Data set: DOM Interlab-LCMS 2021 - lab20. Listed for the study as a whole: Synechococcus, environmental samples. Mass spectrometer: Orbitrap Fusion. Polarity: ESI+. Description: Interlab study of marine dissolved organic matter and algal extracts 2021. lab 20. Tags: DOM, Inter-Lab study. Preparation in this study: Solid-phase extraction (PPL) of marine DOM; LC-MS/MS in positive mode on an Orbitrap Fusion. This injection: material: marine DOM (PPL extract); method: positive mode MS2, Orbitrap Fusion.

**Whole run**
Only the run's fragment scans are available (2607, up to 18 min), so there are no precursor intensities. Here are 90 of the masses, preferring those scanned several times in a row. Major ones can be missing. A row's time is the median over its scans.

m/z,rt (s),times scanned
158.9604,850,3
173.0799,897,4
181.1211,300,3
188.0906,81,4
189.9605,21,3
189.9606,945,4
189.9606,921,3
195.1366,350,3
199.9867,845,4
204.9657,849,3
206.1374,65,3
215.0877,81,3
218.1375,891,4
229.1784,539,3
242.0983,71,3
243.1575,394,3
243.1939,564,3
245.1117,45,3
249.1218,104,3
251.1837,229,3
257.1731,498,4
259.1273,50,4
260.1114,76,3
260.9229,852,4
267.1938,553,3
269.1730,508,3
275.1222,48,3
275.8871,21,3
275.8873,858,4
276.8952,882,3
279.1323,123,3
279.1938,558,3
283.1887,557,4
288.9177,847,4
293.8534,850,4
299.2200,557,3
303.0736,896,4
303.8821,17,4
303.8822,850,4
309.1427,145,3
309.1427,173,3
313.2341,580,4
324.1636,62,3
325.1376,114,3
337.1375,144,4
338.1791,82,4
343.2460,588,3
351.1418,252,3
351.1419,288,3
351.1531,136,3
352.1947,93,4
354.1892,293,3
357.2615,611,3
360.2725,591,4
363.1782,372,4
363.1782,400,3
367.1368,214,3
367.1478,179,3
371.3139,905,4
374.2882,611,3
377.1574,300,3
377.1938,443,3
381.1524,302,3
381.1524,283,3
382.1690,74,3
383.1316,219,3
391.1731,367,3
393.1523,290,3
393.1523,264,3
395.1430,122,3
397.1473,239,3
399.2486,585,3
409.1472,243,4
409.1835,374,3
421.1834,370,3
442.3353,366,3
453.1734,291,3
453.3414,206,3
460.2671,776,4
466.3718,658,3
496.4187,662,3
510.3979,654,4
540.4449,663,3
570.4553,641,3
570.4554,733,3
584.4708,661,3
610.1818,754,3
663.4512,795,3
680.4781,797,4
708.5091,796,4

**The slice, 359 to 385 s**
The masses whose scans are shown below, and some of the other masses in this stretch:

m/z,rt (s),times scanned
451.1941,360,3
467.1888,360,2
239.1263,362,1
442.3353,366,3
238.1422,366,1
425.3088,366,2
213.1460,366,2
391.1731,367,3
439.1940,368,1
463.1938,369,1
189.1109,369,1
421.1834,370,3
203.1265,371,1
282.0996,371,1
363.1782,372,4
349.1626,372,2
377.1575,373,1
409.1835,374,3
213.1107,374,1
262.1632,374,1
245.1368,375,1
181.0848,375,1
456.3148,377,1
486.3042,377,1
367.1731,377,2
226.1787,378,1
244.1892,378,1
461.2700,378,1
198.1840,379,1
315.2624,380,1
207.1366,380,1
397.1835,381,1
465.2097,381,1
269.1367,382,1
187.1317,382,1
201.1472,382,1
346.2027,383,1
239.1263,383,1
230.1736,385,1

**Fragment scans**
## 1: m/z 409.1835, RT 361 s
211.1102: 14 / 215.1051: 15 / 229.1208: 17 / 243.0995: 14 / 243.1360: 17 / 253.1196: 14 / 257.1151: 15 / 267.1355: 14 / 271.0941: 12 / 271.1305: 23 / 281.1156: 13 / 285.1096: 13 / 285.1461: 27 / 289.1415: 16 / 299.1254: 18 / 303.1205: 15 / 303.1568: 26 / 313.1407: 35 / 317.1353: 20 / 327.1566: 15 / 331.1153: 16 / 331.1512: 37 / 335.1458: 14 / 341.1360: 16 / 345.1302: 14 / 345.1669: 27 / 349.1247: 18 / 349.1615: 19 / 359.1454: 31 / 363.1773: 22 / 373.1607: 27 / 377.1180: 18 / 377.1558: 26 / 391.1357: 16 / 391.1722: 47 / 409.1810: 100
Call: Likely formula C21H28O8 ([M+H]+, ion C21H29O8+).
Peak formulas, by exact mass:
  409.1810 C21H29O8+ precursor
  391.1722 C21H27O7+ (H2O lost)
  377.1558 C20H25O7+ (CH4O lost)
  373.1607 C21H25O6+ (2 H2O lost)
  363.1773 C20H27O6+ (CH2O2 lost)
  359.1454 C20H23O6+
  349.1615 C19H25O6+ (C2H4O2 lost)
  349.1247 C18H21O7+ (C3H8O lost)
  345.1669 C20H25O5+ (CH2O2 + H2O lost)
  345.1302 C19H21O6+
  341.1360 C20H21O5+
  335.1458 C18H23O6+ (C3H6O2 lost)
  331.1512 C19H23O5+ (C2H6O3 lost)
  331.1153 C18H19O6+
  327.1566 C20H23O4+
  317.1353 C18H21O5+ (C3H8O3 lost)
  313.1407 C19H21O4+
  303.1568 C18H23O4+ (C3H6O4 lost)
  303.1205 C17H19O5+ (C4H10O3 lost)
  299.1254 C18H19O4+
  289.1415 C17H21O4+ (C4H8O4 lost)
  285.1461 C18H21O3+ (C3H8O5 lost)
  281.1156 C18H17O3+
  271.1305 C17H19O3+ (C4H10O5 lost)
  267.1355 C18H19O2+
  257.1151 C16H17O3+ (C5H12O5 lost)
  243.1360 C16H19O2+ (C5H10O6 lost)
  243.0995 C15H15O3+ (C6H14O5 lost)
  229.1208 C15H17O2+ (C6H12O6 lost)
  215.1051 C14H15O2+ (C7H14O6 lost)
  211.1102 C15H15O+ (C6H14O7 lost)

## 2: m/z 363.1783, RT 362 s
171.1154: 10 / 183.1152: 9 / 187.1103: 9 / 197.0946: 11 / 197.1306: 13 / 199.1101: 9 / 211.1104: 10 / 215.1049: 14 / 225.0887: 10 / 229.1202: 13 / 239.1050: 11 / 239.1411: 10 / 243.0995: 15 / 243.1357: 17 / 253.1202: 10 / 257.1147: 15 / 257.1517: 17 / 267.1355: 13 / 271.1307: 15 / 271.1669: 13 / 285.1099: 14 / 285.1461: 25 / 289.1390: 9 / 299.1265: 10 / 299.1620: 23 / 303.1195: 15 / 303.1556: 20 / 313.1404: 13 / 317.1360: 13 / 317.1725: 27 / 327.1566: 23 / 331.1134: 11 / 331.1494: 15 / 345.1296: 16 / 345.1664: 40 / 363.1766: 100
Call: Composition C20H27O6+; not identified further.
Peak formulas, by exact mass:
  363.1766 C20H27O6+ precursor
  345.1664 C20H25O5+ (H2O lost)
  327.1566 C20H23O4+ (2 H2O lost)
  317.1725 C19H25O4+ (CH2O2 lost)
  317.1360 C18H21O5+ (C2H6O lost)
  313.1404 C19H21O4+
  303.1195 C17H19O5+ (C3H8O lost)
  299.1620 C19H23O3+ (CH2O2 + H2O lost)
  285.1461 C18H21O3+ (C2H6O3 lost)
  285.1099 C17H17O4+
  271.1669 C18H23O2+ (C2H4O4 lost)
  271.1307 C17H19O3+ (C3H8O3 lost)
  267.1355 C18H19O2+
  257.1517 C17H21O2+ (C3H6O4 lost)
  257.1147 C16H17O3+ (C4H10O3 lost)
  253.1202 C17H17O2+
  243.1357 C16H19O2+ (C4H8O4 lost)
  243.0995 C15H15O3+ (C5H12O3 lost)
  239.1411 C17H19O+ (C3H8O5 lost)
  229.1202 C15H17O2+ (C5H10O4 lost)
  215.1049 C14H15O2+ (C6H12O4 lost)
  211.1104 C15H15O+ (C5H12O5 lost)
  199.1101 C14H15O+ (C6H12O5 lost)
  197.1306 C15H17+ (C5H10O6 lost)
  197.0946 C14H13O+ (C6H14O5 lost)
  187.1103 C13H15O+ (C7H12O5 lost)
  183.1152 C14H15+ (C6H12O6 lost)
  171.1154 C13H15+ (C7H12O6 lost)

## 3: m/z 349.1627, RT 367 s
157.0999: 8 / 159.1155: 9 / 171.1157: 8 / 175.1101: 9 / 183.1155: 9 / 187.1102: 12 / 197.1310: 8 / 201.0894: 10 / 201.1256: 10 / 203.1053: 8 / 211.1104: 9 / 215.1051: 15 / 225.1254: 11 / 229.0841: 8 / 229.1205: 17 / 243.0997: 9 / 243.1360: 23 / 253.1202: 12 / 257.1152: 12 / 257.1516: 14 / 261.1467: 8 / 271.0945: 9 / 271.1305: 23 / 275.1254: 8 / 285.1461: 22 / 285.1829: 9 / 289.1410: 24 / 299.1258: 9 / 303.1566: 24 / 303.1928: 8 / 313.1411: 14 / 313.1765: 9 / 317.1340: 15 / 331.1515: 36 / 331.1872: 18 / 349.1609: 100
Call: Composition C19H25O6+; not identified further.
Peak formulas, by exact mass:
  349.1609 C19H25O6+ precursor
  331.1515 C19H23O5+ (H2O lost)
  313.1411 C19H21O4+ (2 H2O lost)
  303.1566 C18H23O4+ (CH2O2 lost)
  299.1258 C18H19O4+
  289.1410 C17H21O4+ (C2H4O2 lost)
  285.1461 C18H21O3+ (CH2O2 + H2O lost)
  275.1254 C16H19O4+ (C3H6O2 lost)
  271.1305 C17H19O3+ (C2H6O3 lost)
  271.0945 C16H15O4+
  261.1467 C16H21O3+ (C3H4O3 lost)
  257.1516 C17H21O2+ (C2H4O4 lost)
  257.1152 C16H17O3+ (C3H8O3 lost)
  253.1202 C17H17O2+
  243.1360 C16H19O2+ (C3H6O4 lost)
  243.0997 C15H15O3+ (C4H10O3 lost)
  229.1205 C15H17O2+ (C4H8O4 lost)
  229.0841 C14H13O3+ (C5H12O3 lost)
  225.1254 C16H17O+ (C3H8O5 lost)
  215.1051 C14H15O2+ (C5H10O4 lost)
  211.1104 C15H15O+ (C4H10O5 lost)
  203.1053 C13H15O2+ (C6H10O4 lost)
  201.1256 C14H17O+ (C5H8O5 lost)
  201.0894 C13H13O2+ (C6H12O4 lost)
  197.1310 C15H17+ (C4H8O6 lost)
  187.1102 C13H15O+ (C6H10O5 lost)
  183.1155 C14H15+ (C5H10O6 lost)
  175.1101 C12H15O+ (C7H10O5 lost)
  171.1157 C13H15+ (C6H10O6 lost)
  159.1155 C12H15+ (C7H10O6 lost)
  157.0999 C12H13+ (C7H12O6 lost)

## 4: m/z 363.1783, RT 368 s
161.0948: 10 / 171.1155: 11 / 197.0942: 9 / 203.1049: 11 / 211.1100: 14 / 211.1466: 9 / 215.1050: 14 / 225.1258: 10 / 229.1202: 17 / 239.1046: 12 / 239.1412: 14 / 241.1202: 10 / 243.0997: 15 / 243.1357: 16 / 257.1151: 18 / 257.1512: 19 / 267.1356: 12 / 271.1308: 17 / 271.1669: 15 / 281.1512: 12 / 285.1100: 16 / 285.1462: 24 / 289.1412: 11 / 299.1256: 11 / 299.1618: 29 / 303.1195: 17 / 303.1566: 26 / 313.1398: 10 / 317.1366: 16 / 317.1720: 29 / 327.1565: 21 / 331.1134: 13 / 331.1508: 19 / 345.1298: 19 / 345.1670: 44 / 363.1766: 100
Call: Composition C20H27O6+; not identified further.
Peak formulas, by exact mass:
  363.1766 C20H27O6+ precursor
  345.1670 C20H25O5+ (H2O lost)
  331.1508 C19H23O5+ (CH4O lost)
  327.1565 C20H23O4+ (2 H2O lost)
  317.1720 C19H25O4+ (CH2O2 lost)
  317.1366 C18H21O5+ (C2H6O lost)
  303.1566 C18H23O4+ (C2H4O2 lost)
  303.1195 C17H19O5+ (C3H8O lost)
  299.1618 C19H23O3+ (CH2O2 + H2O lost)
  299.1256 C18H19O4+
  289.1412 C17H21O4+ (C3H6O2 lost)
  285.1462 C18H21O3+ (C2H6O3 lost)
  285.1100 C17H17O4+
  281.1512 C19H21O2+
  271.1669 C18H23O2+ (C2H4O4 lost)
  271.1308 C17H19O3+ (C3H8O3 lost)
  267.1356 C18H19O2+
  257.1512 C17H21O2+ (C3H6O4 lost)
  257.1151 C16H17O3+ (C4H10O3 lost)
  243.1357 C16H19O2+ (C4H8O4 lost)
  243.0997 C15H15O3+ (C5H12O3 lost)
  241.1202 C16H17O2+ (C4H10O4 lost)
  239.1412 C17H19O+ (C3H8O5 lost)
  229.1202 C15H17O2+ (C5H10O4 lost)
  225.1258 C16H17O+ (C4H10O5 lost)
  215.1050 C14H15O2+ (C6H12O4 lost)
  211.1466 C16H19+ (C4H8O6 lost)
  211.1100 C15H15O+ (C5H12O5 lost)
  203.1049 C13H15O2+ (C7H12O4 lost)
  197.0942 C14H13O+ (C6H14O5 lost)
  171.1155 C13H15+ (C7H12O6 lost)
  161.0948 C11H13O+

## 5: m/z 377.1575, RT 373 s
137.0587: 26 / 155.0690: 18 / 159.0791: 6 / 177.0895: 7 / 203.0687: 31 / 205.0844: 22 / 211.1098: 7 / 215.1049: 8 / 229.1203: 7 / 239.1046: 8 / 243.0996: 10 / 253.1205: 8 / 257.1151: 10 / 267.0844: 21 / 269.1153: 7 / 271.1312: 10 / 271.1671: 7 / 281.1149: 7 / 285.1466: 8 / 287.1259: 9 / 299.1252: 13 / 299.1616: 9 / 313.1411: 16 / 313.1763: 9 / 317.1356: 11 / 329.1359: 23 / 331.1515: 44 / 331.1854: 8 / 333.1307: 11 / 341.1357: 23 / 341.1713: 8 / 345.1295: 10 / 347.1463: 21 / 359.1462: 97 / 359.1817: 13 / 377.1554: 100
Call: Composition C20H25O7+; not identified further.
Peak formulas, by exact mass:
  377.1554 C20H25O7+ precursor
  359.1462 C20H23O6+ (H2O lost)
  347.1463 C19H23O6+ (CH2O lost)
  345.1295 C19H21O6+ (CH4O lost)
  341.1357 C20H21O5+ (2 H2O lost)
  333.1307 C18H21O6+ (C2H4O lost)
  331.1515 C19H23O5+ (CH2O2 lost)
  329.1359 C19H21O5+ (CH4O2 lost)
  317.1356 C18H21O5+ (C2H4O2 lost)
  313.1411 C19H21O4+ (CH2O2 + H2O lost)
  299.1616 C19H23O3+ (CH2O4 lost)
  299.1252 C18H19O4+ (C2H6O3 lost)
  287.1259 C17H19O4+ (C3H6O3 lost)
  285.1466 C18H21O3+ (C2H4O4 lost)
  281.1149 C18H17O3+
  271.1671 C18H23O2+ (C2H2O5 lost)
  271.1312 C17H19O3+ (C3H6O4 lost)
  269.1153 C17H17O3+ (C3H8O4 lost)
  267.0844 C13H15O6+ (C7H10O lost)
  257.1151 C16H17O3+ (C4H8O4 lost)
  253.1205 C17H17O2+ (C3H8O5 lost)
  243.0996 C15H15O3+ (C5H10O4 lost)
  239.1046 C16H15O2+ (C4H10O5 lost)
  229.1203 C15H17O2+ (C5H8O5 lost)
  215.1049 C14H15O2+ (C6H10O5 lost)
  211.1098 C15H15O+ (C5H10O6 lost)
  205.0844 C12H13O3+ (C8H12O4 lost)
  203.0687 C12H11O3+ (C8H14O4 lost)
  177.0895 C11H13O2+
  159.0791 C11H11O+
  155.0690 C8H11O3+
  137.0587 C8H9O2+

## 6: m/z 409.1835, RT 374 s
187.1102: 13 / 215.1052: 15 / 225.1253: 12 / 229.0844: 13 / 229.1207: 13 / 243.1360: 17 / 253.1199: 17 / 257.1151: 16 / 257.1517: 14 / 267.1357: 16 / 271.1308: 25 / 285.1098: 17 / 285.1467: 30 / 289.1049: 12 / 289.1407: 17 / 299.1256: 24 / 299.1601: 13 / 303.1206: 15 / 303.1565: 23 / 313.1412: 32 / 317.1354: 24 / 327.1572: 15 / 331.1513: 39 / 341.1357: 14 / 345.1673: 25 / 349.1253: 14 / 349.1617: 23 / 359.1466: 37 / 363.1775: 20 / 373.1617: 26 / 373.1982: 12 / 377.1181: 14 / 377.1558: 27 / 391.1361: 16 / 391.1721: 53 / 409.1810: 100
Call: Likely formula C21H28O8 ([M+H]+, ion C21H29O8+).
Peak formulas, by exact mass:
  409.1810 C21H29O8+ precursor
  391.1721 C21H27O7+ (H2O lost)
  377.1558 C20H25O7+ (CH4O lost)
  373.1617 C21H25O6+ (2 H2O lost)
  363.1775 C20H27O6+ (CH2O2 lost)
  359.1466 C20H23O6+
  349.1617 C19H25O6+ (C2H4O2 lost)
  349.1253 C18H21O7+ (C3H8O lost)
  345.1673 C20H25O5+ (CH2O2 + H2O lost)
  341.1357 C20H21O5+
  331.1513 C19H23O5+ (C2H6O3 lost)
  327.1572 C20H23O4+
  317.1354 C18H21O5+ (C3H8O3 lost)
  313.1412 C19H21O4+
  303.1565 C18H23O4+ (C3H6O4 lost)
  303.1206 C17H19O5+ (C4H10O3 lost)
  299.1256 C18H19O4+
  289.1407 C17H21O4+ (C4H8O4 lost)
  289.1049 C16H17O5+ (C5H12O3 lost)
  285.1467 C18H21O3+ (C3H8O5 lost)
  271.1308 C17H19O3+ (C4H10O5 lost)
  267.1357 C18H19O2+
  257.1517 C17H21O2+ (C4H8O6 lost)
  257.1151 C16H17O3+ (C5H12O5 lost)
  243.1360 C16H19O2+ (C5H10O6 lost)
  229.1207 C15H17O2+ (C6H12O6 lost)
  229.0844 C14H13O3+ (C7H16O5 lost)
  225.1253 C16H17O+ (C5H12O7 lost)
  215.1052 C14H15O2+ (C7H14O6 lost)
  187.1102 C13H15O+

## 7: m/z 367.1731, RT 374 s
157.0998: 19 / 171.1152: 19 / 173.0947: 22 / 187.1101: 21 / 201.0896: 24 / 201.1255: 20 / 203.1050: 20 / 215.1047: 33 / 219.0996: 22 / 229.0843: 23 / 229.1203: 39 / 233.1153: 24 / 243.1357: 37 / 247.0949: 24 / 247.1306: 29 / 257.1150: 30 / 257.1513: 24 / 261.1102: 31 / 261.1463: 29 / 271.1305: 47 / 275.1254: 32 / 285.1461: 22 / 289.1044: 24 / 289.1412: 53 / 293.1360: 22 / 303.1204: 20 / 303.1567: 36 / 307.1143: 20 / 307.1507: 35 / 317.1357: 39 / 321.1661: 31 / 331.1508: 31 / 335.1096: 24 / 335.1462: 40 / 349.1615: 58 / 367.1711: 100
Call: Composition C19H27O7+; not identified further.
Peak formulas, by exact mass:
  367.1711 C19H27O7+ precursor
  349.1615 C19H25O6+ (H2O lost)
  335.1462 C18H23O6+ (CH4O lost)
  331.1508 C19H23O5+ (2 H2O lost)
  317.1357 C18H21O5+
  307.1507 C17H23O5+ (C2H4O2 lost)
  307.1143 C16H19O6+ (C3H8O lost)
  303.1567 C18H23O4+ (CH2O2 + H2O lost)
  303.1204 C17H19O5+
  293.1360 C16H21O5+ (C3H6O2 lost)
  289.1412 C17H21O4+ (C2H6O3 lost)
  289.1044 C16H17O5+
  285.1461 C18H21O3+
  275.1254 C16H19O4+ (C3H8O3 lost)
  271.1305 C17H19O3+
  261.1463 C16H21O3+ (C3H6O4 lost)
  261.1102 C15H17O4+ (C4H10O3 lost)
  257.1513 C17H21O2+ (C2H6O5 lost)
  257.1150 C16H17O3+
  247.1306 C15H19O3+ (C4H8O4 lost)
  247.0949 C14H15O4+ (C5H12O3 lost)
  243.1357 C16H19O2+ (C3H8O5 lost)
  233.1153 C14H17O3+ (C5H10O4 lost)
  229.1203 C15H17O2+ (C4H10O5 lost)
  219.0996 C13H15O3+ (C6H12O4 lost)
  215.1047 C14H15O2+ (C5H12O5 lost)
  203.1050 C13H15O2+ (C6H12O5 lost)
  201.1255 C14H17O+ (C5H10O6 lost)
  201.0896 C13H13O2+ (C6H14O5 lost)
  187.1101 C13H15O+ (C6H12O6 lost)
  173.0947 C12H13O+ (C7H14O6 lost)
  171.1152 C13H15+ (C6H12O7 lost)
  157.0998 C12H13+

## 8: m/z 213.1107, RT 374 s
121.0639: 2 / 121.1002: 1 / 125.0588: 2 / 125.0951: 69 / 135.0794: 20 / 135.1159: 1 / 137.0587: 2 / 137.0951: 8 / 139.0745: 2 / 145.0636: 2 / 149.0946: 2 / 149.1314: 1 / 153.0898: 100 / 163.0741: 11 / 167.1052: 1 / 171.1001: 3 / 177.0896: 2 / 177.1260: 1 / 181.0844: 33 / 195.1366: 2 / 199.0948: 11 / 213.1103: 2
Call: Composition C11H17O4+; not identified further. Possibly formed in the source.
Peak formulas, by exact mass:
  213.1103 C11H17O4+ precursor
  199.0948 C10H15O4+ (CH2 lost)
  181.0844 C10H13O3+ (CH4O lost)
  163.0741 C10H11O2+
  153.0898 C9H13O2+ (C2H4O2 lost)
  137.0951 C9H13O+ (C2H4O3 lost)
  135.0794 C9H11O+ (C2H6O3 lost)
  125.0951 C8H13O+ (C3H4O3 lost)

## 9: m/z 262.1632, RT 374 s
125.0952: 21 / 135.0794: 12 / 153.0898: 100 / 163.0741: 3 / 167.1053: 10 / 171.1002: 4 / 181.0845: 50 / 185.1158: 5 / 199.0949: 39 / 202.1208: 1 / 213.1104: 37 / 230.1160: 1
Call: Composition C12H24NO5+; not identified further.
Peak formulas, by exact mass:
  213.1104 C11H17O4+
  199.0949 C10H15O4+
  185.1158 C10H17O3+ (C2H7NO2 lost)
  181.0845 C10H13O3+
  167.1053 C10H15O2+
  153.0898 C9H13O2+
  135.0794 C9H11O+
  125.0952 C8H13O+ (C4H11NO4 lost)

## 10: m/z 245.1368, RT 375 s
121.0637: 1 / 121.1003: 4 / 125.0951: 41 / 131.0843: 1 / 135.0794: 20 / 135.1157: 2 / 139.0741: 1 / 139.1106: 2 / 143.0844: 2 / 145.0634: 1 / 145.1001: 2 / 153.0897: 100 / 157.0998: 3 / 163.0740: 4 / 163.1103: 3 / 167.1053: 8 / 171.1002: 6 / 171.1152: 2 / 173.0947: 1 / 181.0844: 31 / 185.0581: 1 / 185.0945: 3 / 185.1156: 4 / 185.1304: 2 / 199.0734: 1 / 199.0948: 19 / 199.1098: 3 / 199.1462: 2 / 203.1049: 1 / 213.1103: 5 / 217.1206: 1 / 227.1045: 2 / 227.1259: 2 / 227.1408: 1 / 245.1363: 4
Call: [M+H]+ of C12H20O5; a weak lead is dimethyl 4-oxodecanedioate, COC(=O)CCCCCC(=O)CCC(=O)OC or something close to it.
Structure candidates for C12H20O5 [M+H]+, most likely first:
  dimethyl 4-oxodecanedioate, COC(=O)CCCCCC(=O)CCC(=O)OC: 0.38
  dimethyl 5-oxodecanedioate, COC(=O)CCCCC(=O)CCCC(=O)OC: 0.04
  dimethyl 2-(3-oxobutyl)hexanedioate, COC(=O)CCCC(CCC(C)=O)C(=O)OC: 0.03
  not listed: 0.55
Peak formulas, by exact mass:
  245.1363 C12H21O5+ precursor
  213.1103 C11H17O4+ (CH4O lost)
  199.0948 C10H15O4+ (C2H6O lost)
  181.0844 C10H13O3+
  171.1002 C9H15O3+ (C3H6O2 lost)
  167.1053 C10H15O2+ (C2H6O3 lost)
  163.0740 C10H11O2+
  153.0897 C9H13O2+ (C3H8O3 lost)
  135.0794 C9H11O+
  125.0951 C8H13O+ (C4H8O4 lost)
  121.1003 C9H13+ (C3H8O5 lost)

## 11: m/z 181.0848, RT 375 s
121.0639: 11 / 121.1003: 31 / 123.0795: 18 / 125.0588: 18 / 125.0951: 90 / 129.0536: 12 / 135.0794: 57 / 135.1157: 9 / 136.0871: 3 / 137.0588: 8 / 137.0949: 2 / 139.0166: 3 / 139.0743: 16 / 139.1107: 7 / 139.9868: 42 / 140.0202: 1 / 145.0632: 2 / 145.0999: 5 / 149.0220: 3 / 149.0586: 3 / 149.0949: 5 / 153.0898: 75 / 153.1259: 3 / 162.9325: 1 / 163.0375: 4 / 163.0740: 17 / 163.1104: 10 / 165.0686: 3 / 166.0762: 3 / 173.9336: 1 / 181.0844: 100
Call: Composition C10H13O3+; not identified further.
Peak formulas, by exact mass:
  181.0844 C10H13O3+ precursor
  163.0740 C10H11O2+ (H2O lost)
  153.0898 C9H13O2+ (CO lost)
  139.0743 C8H11O2+ (C2H2O lost)
  137.0588 C8H9O2+ (C2H4O lost)
  135.0794 C9H11O+ (CH2O2 lost)
  129.0536 C6H9O3+ (C4H4 lost)
  125.0951 C8H13O+ (C2O2 lost)
  125.0588 C7H9O2+ (C3H4O lost)
  123.0795 C8H11O+ (C2H2O2 lost)
  121.0639 C8H9O+ (C2H4O2 lost)

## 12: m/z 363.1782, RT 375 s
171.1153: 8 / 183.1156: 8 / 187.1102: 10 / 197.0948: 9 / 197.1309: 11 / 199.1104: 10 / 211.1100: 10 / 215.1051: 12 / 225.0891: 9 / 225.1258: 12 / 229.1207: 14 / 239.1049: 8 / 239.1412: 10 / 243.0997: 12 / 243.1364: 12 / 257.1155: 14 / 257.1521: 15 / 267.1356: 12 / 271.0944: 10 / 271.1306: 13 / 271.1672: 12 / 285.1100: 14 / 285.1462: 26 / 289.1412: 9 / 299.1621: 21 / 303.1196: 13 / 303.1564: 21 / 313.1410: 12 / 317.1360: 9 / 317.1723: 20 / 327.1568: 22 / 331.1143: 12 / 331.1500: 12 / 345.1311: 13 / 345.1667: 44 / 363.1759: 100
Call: Composition C20H27O6+; not identified further.
Peak formulas, by exact mass:
  363.1759 C20H27O6+ precursor
  345.1667 C20H25O5+ (H2O lost)
  327.1568 C20H23O4+ (2 H2O lost)
  317.1723 C19H25O4+ (CH2O2 lost)
  317.1360 C18H21O5+ (C2H6O lost)
  313.1410 C19H21O4+
  303.1564 C18H23O4+ (C2H4O2 lost)
  303.1196 C17H19O5+ (C3H8O lost)
  299.1621 C19H23O3+ (CH2O2 + H2O lost)
  289.1412 C17H21O4+ (C3H6O2 lost)
  285.1462 C18H21O3+ (C2H6O3 lost)
  285.1100 C17H17O4+
  271.1672 C18H23O2+ (C2H4O4 lost)
  271.1306 C17H19O3+ (C3H8O3 lost)
  267.1356 C18H19O2+
  257.1521 C17H21O2+ (C3H6O4 lost)
  257.1155 C16H17O3+ (C4H10O3 lost)
  243.1364 C16H19O2+ (C4H8O4 lost)
  243.0997 C15H15O3+ (C5H12O3 lost)
  239.1412 C17H19O+ (C3H8O5 lost)
  229.1207 C15H17O2+ (C5H10O4 lost)
  225.1258 C16H17O+ (C4H10O5 lost)
  215.1051 C14H15O2+ (C6H12O4 lost)
  211.1100 C15H15O+ (C5H12O5 lost)
  199.1104 C14H15O+ (C6H12O5 lost)
  197.1309 C15H17+ (C5H10O6 lost)
  197.0948 C14H13O+ (C6H14O5 lost)
  187.1102 C13H15O+ (C7H12O5 lost)
  183.1156 C14H15+ (C6H12O6 lost)
  171.1153 C13H15+ (C7H12O6 lost)

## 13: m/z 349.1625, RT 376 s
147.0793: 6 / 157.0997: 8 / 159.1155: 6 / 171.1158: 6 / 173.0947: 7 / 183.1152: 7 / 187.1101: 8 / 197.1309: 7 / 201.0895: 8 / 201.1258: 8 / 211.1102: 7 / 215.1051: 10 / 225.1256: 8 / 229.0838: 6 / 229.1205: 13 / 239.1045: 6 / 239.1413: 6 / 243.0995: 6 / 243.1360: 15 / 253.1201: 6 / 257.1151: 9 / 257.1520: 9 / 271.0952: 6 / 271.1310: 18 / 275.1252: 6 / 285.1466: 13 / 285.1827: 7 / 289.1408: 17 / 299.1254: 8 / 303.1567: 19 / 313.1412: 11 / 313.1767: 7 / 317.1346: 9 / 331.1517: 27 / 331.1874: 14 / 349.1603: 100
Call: Composition C19H25O6+; not identified further.
Peak formulas, by exact mass:
  349.1603 C19H25O6+ precursor
  331.1517 C19H23O5+ (H2O lost)
  313.1412 C19H21O4+ (2 H2O lost)
  303.1567 C18H23O4+ (CH2O2 lost)
  299.1254 C18H19O4+
  289.1408 C17H21O4+ (C2H4O2 lost)
  285.1466 C18H21O3+ (CH2O2 + H2O lost)
  275.1252 C16H19O4+ (C3H6O2 lost)
  271.1310 C17H19O3+ (C2H6O3 lost)
  271.0952 C16H15O4+
  257.1520 C17H21O2+ (C2H4O4 lost)
  257.1151 C16H17O3+ (C3H8O3 lost)
  253.1201 C17H17O2+
  243.1360 C16H19O2+ (C3H6O4 lost)
  243.0995 C15H15O3+ (C4H10O3 lost)
  239.1413 C17H19O+ (C2H6O5 lost)
  239.1045 C16H15O2+
  229.1205 C15H17O2+ (C4H8O4 lost)
  229.0838 C14H13O3+ (C5H12O3 lost)
  225.1256 C16H17O+ (C3H8O5 lost)
  215.1051 C14H15O2+ (C5H10O4 lost)
  211.1102 C15H15O+ (C4H10O5 lost)
  201.1258 C14H17O+ (C5H8O5 lost)
  201.0895 C13H13O2+ (C6H12O4 lost)
  197.1309 C15H17+ (C4H8O6 lost)
  187.1101 C13H15O+ (C6H10O5 lost)
  183.1152 C14H15+ (C5H10O6 lost)
  173.0947 C12H13O+ (C7H12O5 lost)
  171.1158 C13H15+ (C6H10O6 lost)
  159.1155 C12H15+ (C7H10O6 lost)
  157.0997 C12H13+ (C7H12O6 lost)
  147.0793 C10H11O+

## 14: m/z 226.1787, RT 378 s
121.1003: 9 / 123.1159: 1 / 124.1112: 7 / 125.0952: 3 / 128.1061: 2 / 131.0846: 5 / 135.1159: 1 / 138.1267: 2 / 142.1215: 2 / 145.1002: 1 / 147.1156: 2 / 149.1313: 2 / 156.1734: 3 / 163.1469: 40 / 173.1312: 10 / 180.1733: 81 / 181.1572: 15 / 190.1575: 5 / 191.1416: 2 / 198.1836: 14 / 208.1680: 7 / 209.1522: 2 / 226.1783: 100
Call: Composition C13H24NO2+; not identified further.
Peak formulas, by exact mass:
  226.1783 C13H24NO2+ precursor
  208.1680 C13H22NO+ (H2O lost)
  198.1836 C12H24NO+ (CO lost)
  190.1575 C13H20N+ (2 H2O lost)
  181.1572 C12H21O+ (CH3NO lost)
  180.1733 C12H22N+ (CH2O2 lost)
  173.1312 C13H17+ (2 H2O + NH3 lost)
  163.1469 C12H19+ (CH5NO2 lost)
  131.0846 C10H11+
  124.1112 C8H14N+ (C5H10O2 lost)
  121.1003 C9H13+ (C4H11NO2 lost)

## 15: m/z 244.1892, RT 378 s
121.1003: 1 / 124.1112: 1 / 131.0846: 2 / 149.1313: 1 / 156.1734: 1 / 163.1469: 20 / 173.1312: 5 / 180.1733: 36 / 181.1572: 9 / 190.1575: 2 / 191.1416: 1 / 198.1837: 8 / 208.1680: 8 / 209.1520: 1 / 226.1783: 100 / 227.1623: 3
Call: Likely formula C13H25NO3 ([M+H]+, ion C13H26NO3+). Likely class: Fatty Acyls.
Structure candidates for C13H25NO3 [M+H]+, most likely first:
  13-amino-13-oxotridecanoic acid, NC(=O)CCCCCCCCCCCC(=O)O (in silico): 0.21
  not listed: 0.79
Peak formulas, by exact mass:
  226.1783 C13H24NO2+ (H2O lost)
  208.1680 C13H22NO+ (2 H2O lost)
  198.1837 C12H24NO+ (CH2O2 lost)
  181.1572 C12H21O+ (CH5NO2 lost)
  180.1733 C12H22N+ (CH2O2 + H2O lost)
  173.1312 C13H17+
  163.1469 C12H19+

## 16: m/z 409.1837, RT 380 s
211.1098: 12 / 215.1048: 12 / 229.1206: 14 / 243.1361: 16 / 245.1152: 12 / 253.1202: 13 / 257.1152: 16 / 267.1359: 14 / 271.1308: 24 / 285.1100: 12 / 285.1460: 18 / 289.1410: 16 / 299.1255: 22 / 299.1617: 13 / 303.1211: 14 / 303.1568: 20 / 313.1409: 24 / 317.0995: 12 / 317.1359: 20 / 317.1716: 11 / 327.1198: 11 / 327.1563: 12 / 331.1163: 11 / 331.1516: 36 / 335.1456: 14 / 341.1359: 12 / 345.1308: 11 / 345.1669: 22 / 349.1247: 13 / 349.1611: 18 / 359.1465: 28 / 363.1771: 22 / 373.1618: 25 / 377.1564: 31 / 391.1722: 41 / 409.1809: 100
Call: Likely formula C21H28O8 ([M+H]+, ion C21H29O8+).
Peak formulas, by exact mass:
  409.1809 C21H29O8+ precursor
  391.1722 C21H27O7+ (H2O lost)
  377.1564 C20H25O7+ (CH4O lost)
  373.1618 C21H25O6+ (2 H2O lost)
  363.1771 C20H27O6+ (CH2O2 lost)
  359.1465 C20H23O6+
  349.1611 C19H25O6+ (C2H4O2 lost)
  349.1247 C18H21O7+ (C3H8O lost)
  345.1669 C20H25O5+ (CH2O2 + H2O lost)
  345.1308 C19H21O6+
  341.1359 C20H21O5+
  335.1456 C18H23O6+ (C3H6O2 lost)
  331.1516 C19H23O5+ (C2H6O3 lost)
  327.1563 C20H23O4+
  327.1198 C19H19O5+
  317.1716 C19H25O4+ (C2H4O4 lost)
  317.1359 C18H21O5+ (C3H8O3 lost)
  313.1409 C19H21O4+
  303.1568 C18H23O4+ (C3H6O4 lost)
  303.1211 C17H19O5+ (C4H10O3 lost)
  299.1617 C19H23O3+ (C2H6O5 lost)
  299.1255 C18H19O4+
  289.1410 C17H21O4+ (C4H8O4 lost)
  285.1460 C18H21O3+ (C3H8O5 lost)
  271.1308 C17H19O3+ (C4H10O5 lost)
  267.1359 C18H19O2+
  257.1152 C16H17O3+ (C5H12O5 lost)
  245.1152 C15H17O3+ (C6H12O5 lost)
  243.1361 C16H19O2+ (C5H10O6 lost)
  229.1206 C15H17O2+ (C6H12O6 lost)
  215.1048 C14H15O2+ (C7H14O6 lost)
  211.1098 C15H15O+ (C6H14O7 lost)

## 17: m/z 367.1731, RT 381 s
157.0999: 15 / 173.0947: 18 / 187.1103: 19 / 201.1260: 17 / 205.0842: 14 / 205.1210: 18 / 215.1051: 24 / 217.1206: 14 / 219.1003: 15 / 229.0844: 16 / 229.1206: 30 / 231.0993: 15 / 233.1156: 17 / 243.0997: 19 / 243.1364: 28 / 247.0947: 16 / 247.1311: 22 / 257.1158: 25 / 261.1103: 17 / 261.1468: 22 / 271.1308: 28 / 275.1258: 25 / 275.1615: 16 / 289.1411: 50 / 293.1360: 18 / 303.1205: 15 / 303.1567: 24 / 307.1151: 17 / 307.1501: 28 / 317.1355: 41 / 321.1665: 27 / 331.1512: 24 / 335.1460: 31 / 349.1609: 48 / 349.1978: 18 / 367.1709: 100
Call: Likely formula C19H26O7 ([M+H]+, ion C19H27O7+).
Peak formulas, by exact mass:
  367.1709 C19H27O7+ precursor
  349.1609 C19H25O6+ (H2O lost)
  335.1460 C18H23O6+ (CH4O lost)
  331.1512 C19H23O5+ (2 H2O lost)
  321.1665 C18H25O5+ (CH2O2 lost)
  317.1355 C18H21O5+
  307.1151 C16H19O6+ (C3H8O lost)
  303.1567 C18H23O4+ (CH2O2 + H2O lost)
  303.1205 C17H19O5+
  293.1360 C16H21O5+ (C3H6O2 lost)
  289.1411 C17H21O4+ (C2H6O3 lost)
  275.1615 C17H23O3+ (C2H4O4 lost)
  275.1258 C16H19O4+ (C3H8O3 lost)
  271.1308 C17H19O3+
  261.1468 C16H21O3+ (C3H6O4 lost)
  261.1103 C15H17O4+ (C4H10O3 lost)
  257.1158 C16H17O3+
  247.1311 C15H19O3+ (C4H8O4 lost)
  247.0947 C14H15O4+ (C5H12O3 lost)
  243.1364 C16H19O2+ (C3H8O5 lost)
  233.1156 C14H17O3+ (C5H10O4 lost)
  231.0993 C14H15O3+ (C5H12O4 lost)
  229.1206 C15H17O2+ (C4H10O5 lost)
  219.1003 C13H15O3+ (C6H12O4 lost)
  217.1206 C14H17O2+ (C5H10O5 lost)
  215.1051 C14H15O2+ (C5H12O5 lost)
  205.1210 C13H17O2+ (C6H10O5 lost)
  205.0842 C12H13O3+ (C7H14O4 lost)
  201.1260 C14H17O+ (C5H10O6 lost)
  187.1103 C13H15O+ (C6H12O6 lost)
  173.0947 C12H13O+ (C7H14O6 lost)
  157.0999 C12H13+

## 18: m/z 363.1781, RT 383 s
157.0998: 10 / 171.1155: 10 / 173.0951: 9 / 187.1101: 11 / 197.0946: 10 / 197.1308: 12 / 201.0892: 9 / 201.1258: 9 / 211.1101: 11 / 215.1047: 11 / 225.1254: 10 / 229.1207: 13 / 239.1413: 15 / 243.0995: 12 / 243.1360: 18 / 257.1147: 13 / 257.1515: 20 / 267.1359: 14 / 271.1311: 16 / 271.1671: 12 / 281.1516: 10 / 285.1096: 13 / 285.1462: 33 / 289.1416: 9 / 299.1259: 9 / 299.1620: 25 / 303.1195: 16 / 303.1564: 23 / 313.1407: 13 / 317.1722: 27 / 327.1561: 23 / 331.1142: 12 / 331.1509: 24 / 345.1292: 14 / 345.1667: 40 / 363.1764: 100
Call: Composition C20H27O6+; not identified further.
Peak formulas, by exact mass:
  363.1764 C20H27O6+ precursor
  345.1667 C20H25O5+ (H2O lost)
  331.1509 C19H23O5+ (CH4O lost)
  327.1561 C20H23O4+ (2 H2O lost)
  317.1722 C19H25O4+ (CH2O2 lost)
  313.1407 C19H21O4+
  303.1564 C18H23O4+ (C2H4O2 lost)
  303.1195 C17H19O5+ (C3H8O lost)
  299.1620 C19H23O3+ (CH2O2 + H2O lost)
  299.1259 C18H19O4+
  289.1416 C17H21O4+ (C3H6O2 lost)
  285.1462 C18H21O3+ (C2H6O3 lost)
  285.1096 C17H17O4+
  281.1516 C19H21O2+
  271.1671 C18H23O2+ (C2H4O4 lost)
  271.1311 C17H19O3+ (C3H8O3 lost)
  267.1359 C18H19O2+
  257.1515 C17H21O2+ (C3H6O4 lost)
  257.1147 C16H17O3+ (C4H10O3 lost)
  243.1360 C16H19O2+ (C4H8O4 lost)
  243.0995 C15H15O3+ (C5H12O3 lost)
  239.1413 C17H19O+ (C3H8O5 lost)
  229.1207 C15H17O2+ (C5H10O4 lost)
  225.1254 C16H17O+ (C4H10O5 lost)
  215.1047 C14H15O2+ (C6H12O4 lost)
  211.1101 C15H15O+ (C5H12O5 lost)
  201.1258 C14H17O+ (C6H10O5 lost)
  201.0892 C13H13O2+ (C7H14O4 lost)
  197.1308 C15H17+ (C5H10O6 lost)
  197.0946 C14H13O+ (C6H14O5 lost)
  187.1101 C13H15O+ (C7H12O5 lost)
  173.0951 C12H13O+ (C8H14O5 lost)
  171.1155 C13H15+ (C7H12O6 lost)
  157.0998 C12H13+

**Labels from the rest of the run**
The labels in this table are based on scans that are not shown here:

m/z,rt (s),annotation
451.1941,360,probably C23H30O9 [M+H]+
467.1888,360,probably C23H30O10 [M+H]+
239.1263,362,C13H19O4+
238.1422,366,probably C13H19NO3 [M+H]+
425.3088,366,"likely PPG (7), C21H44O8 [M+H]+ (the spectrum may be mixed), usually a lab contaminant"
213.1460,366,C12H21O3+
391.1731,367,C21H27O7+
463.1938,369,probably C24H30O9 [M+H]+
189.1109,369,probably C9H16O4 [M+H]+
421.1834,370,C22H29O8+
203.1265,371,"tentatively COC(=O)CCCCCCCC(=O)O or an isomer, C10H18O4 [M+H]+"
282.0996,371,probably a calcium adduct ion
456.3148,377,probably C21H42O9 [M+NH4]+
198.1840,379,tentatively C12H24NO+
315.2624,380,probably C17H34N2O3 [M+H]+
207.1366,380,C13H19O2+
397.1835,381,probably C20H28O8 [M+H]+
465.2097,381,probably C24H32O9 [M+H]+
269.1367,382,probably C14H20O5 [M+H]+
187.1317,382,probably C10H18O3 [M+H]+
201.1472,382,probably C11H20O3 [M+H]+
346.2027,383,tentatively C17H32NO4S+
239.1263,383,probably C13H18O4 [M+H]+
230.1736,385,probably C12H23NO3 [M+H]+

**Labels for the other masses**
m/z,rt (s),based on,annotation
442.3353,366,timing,"probably [M+NH4]+ of the molecule that gives 425.3088 (likely PPG (7)), usually a lab contaminant"
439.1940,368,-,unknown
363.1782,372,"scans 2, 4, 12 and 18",C20H27O6+
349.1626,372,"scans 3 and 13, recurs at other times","C19H25O6+ (perhaps background, or a peak's tail)"
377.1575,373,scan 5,C20H25O7+
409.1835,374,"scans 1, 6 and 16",probably C21H28O8 [M+H]+
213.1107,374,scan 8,C11H17O4+
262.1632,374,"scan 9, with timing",probably [M+NH4]+ of the molecule that gives 245.1368 (tentatively dimethyl 4-oxodecanedioate or an isomer)
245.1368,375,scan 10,"tentatively dimethyl 4-oxodecanedioate or an isomer, C12H20O5 [M+H]+"
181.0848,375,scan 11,C10H13O3+
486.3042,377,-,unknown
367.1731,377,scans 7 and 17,probably C19H26O7 [M+H]+
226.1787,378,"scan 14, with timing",probably [M+H-H2O]+ of the molecule that gives 244.1892 (C13H25NO3)
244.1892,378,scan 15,probably C13H25NO3 [M+H]+
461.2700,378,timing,probably [M+Na]+ of the molecule that gives 456.3148 (C21H42O9)

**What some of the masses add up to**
- At 366 s, 2 masses probably come from one molecule, likely PPG (7) (C21H44O8), usually a lab contaminant: 425.3088 [M+H]+ and 442.3353 [M+NH4]+.
- At 375 s, 2 masses probably come from one molecule, tentatively dimethyl 4-oxodecanedioate or an isomer (C12H20O5): 245.1368 [M+H]+ and 262.1632 [M+NH4]+.
- At 377 s, 2 masses probably come from one molecule, C21H42O9: 456.3148 [M+NH4]+ and 461.2700 [M+Na]+.
- At 378 s, 2 masses probably come from one molecule, C13H25NO3: 244.1892 [M+H]+ and 226.1787 [M+H-H2O]+.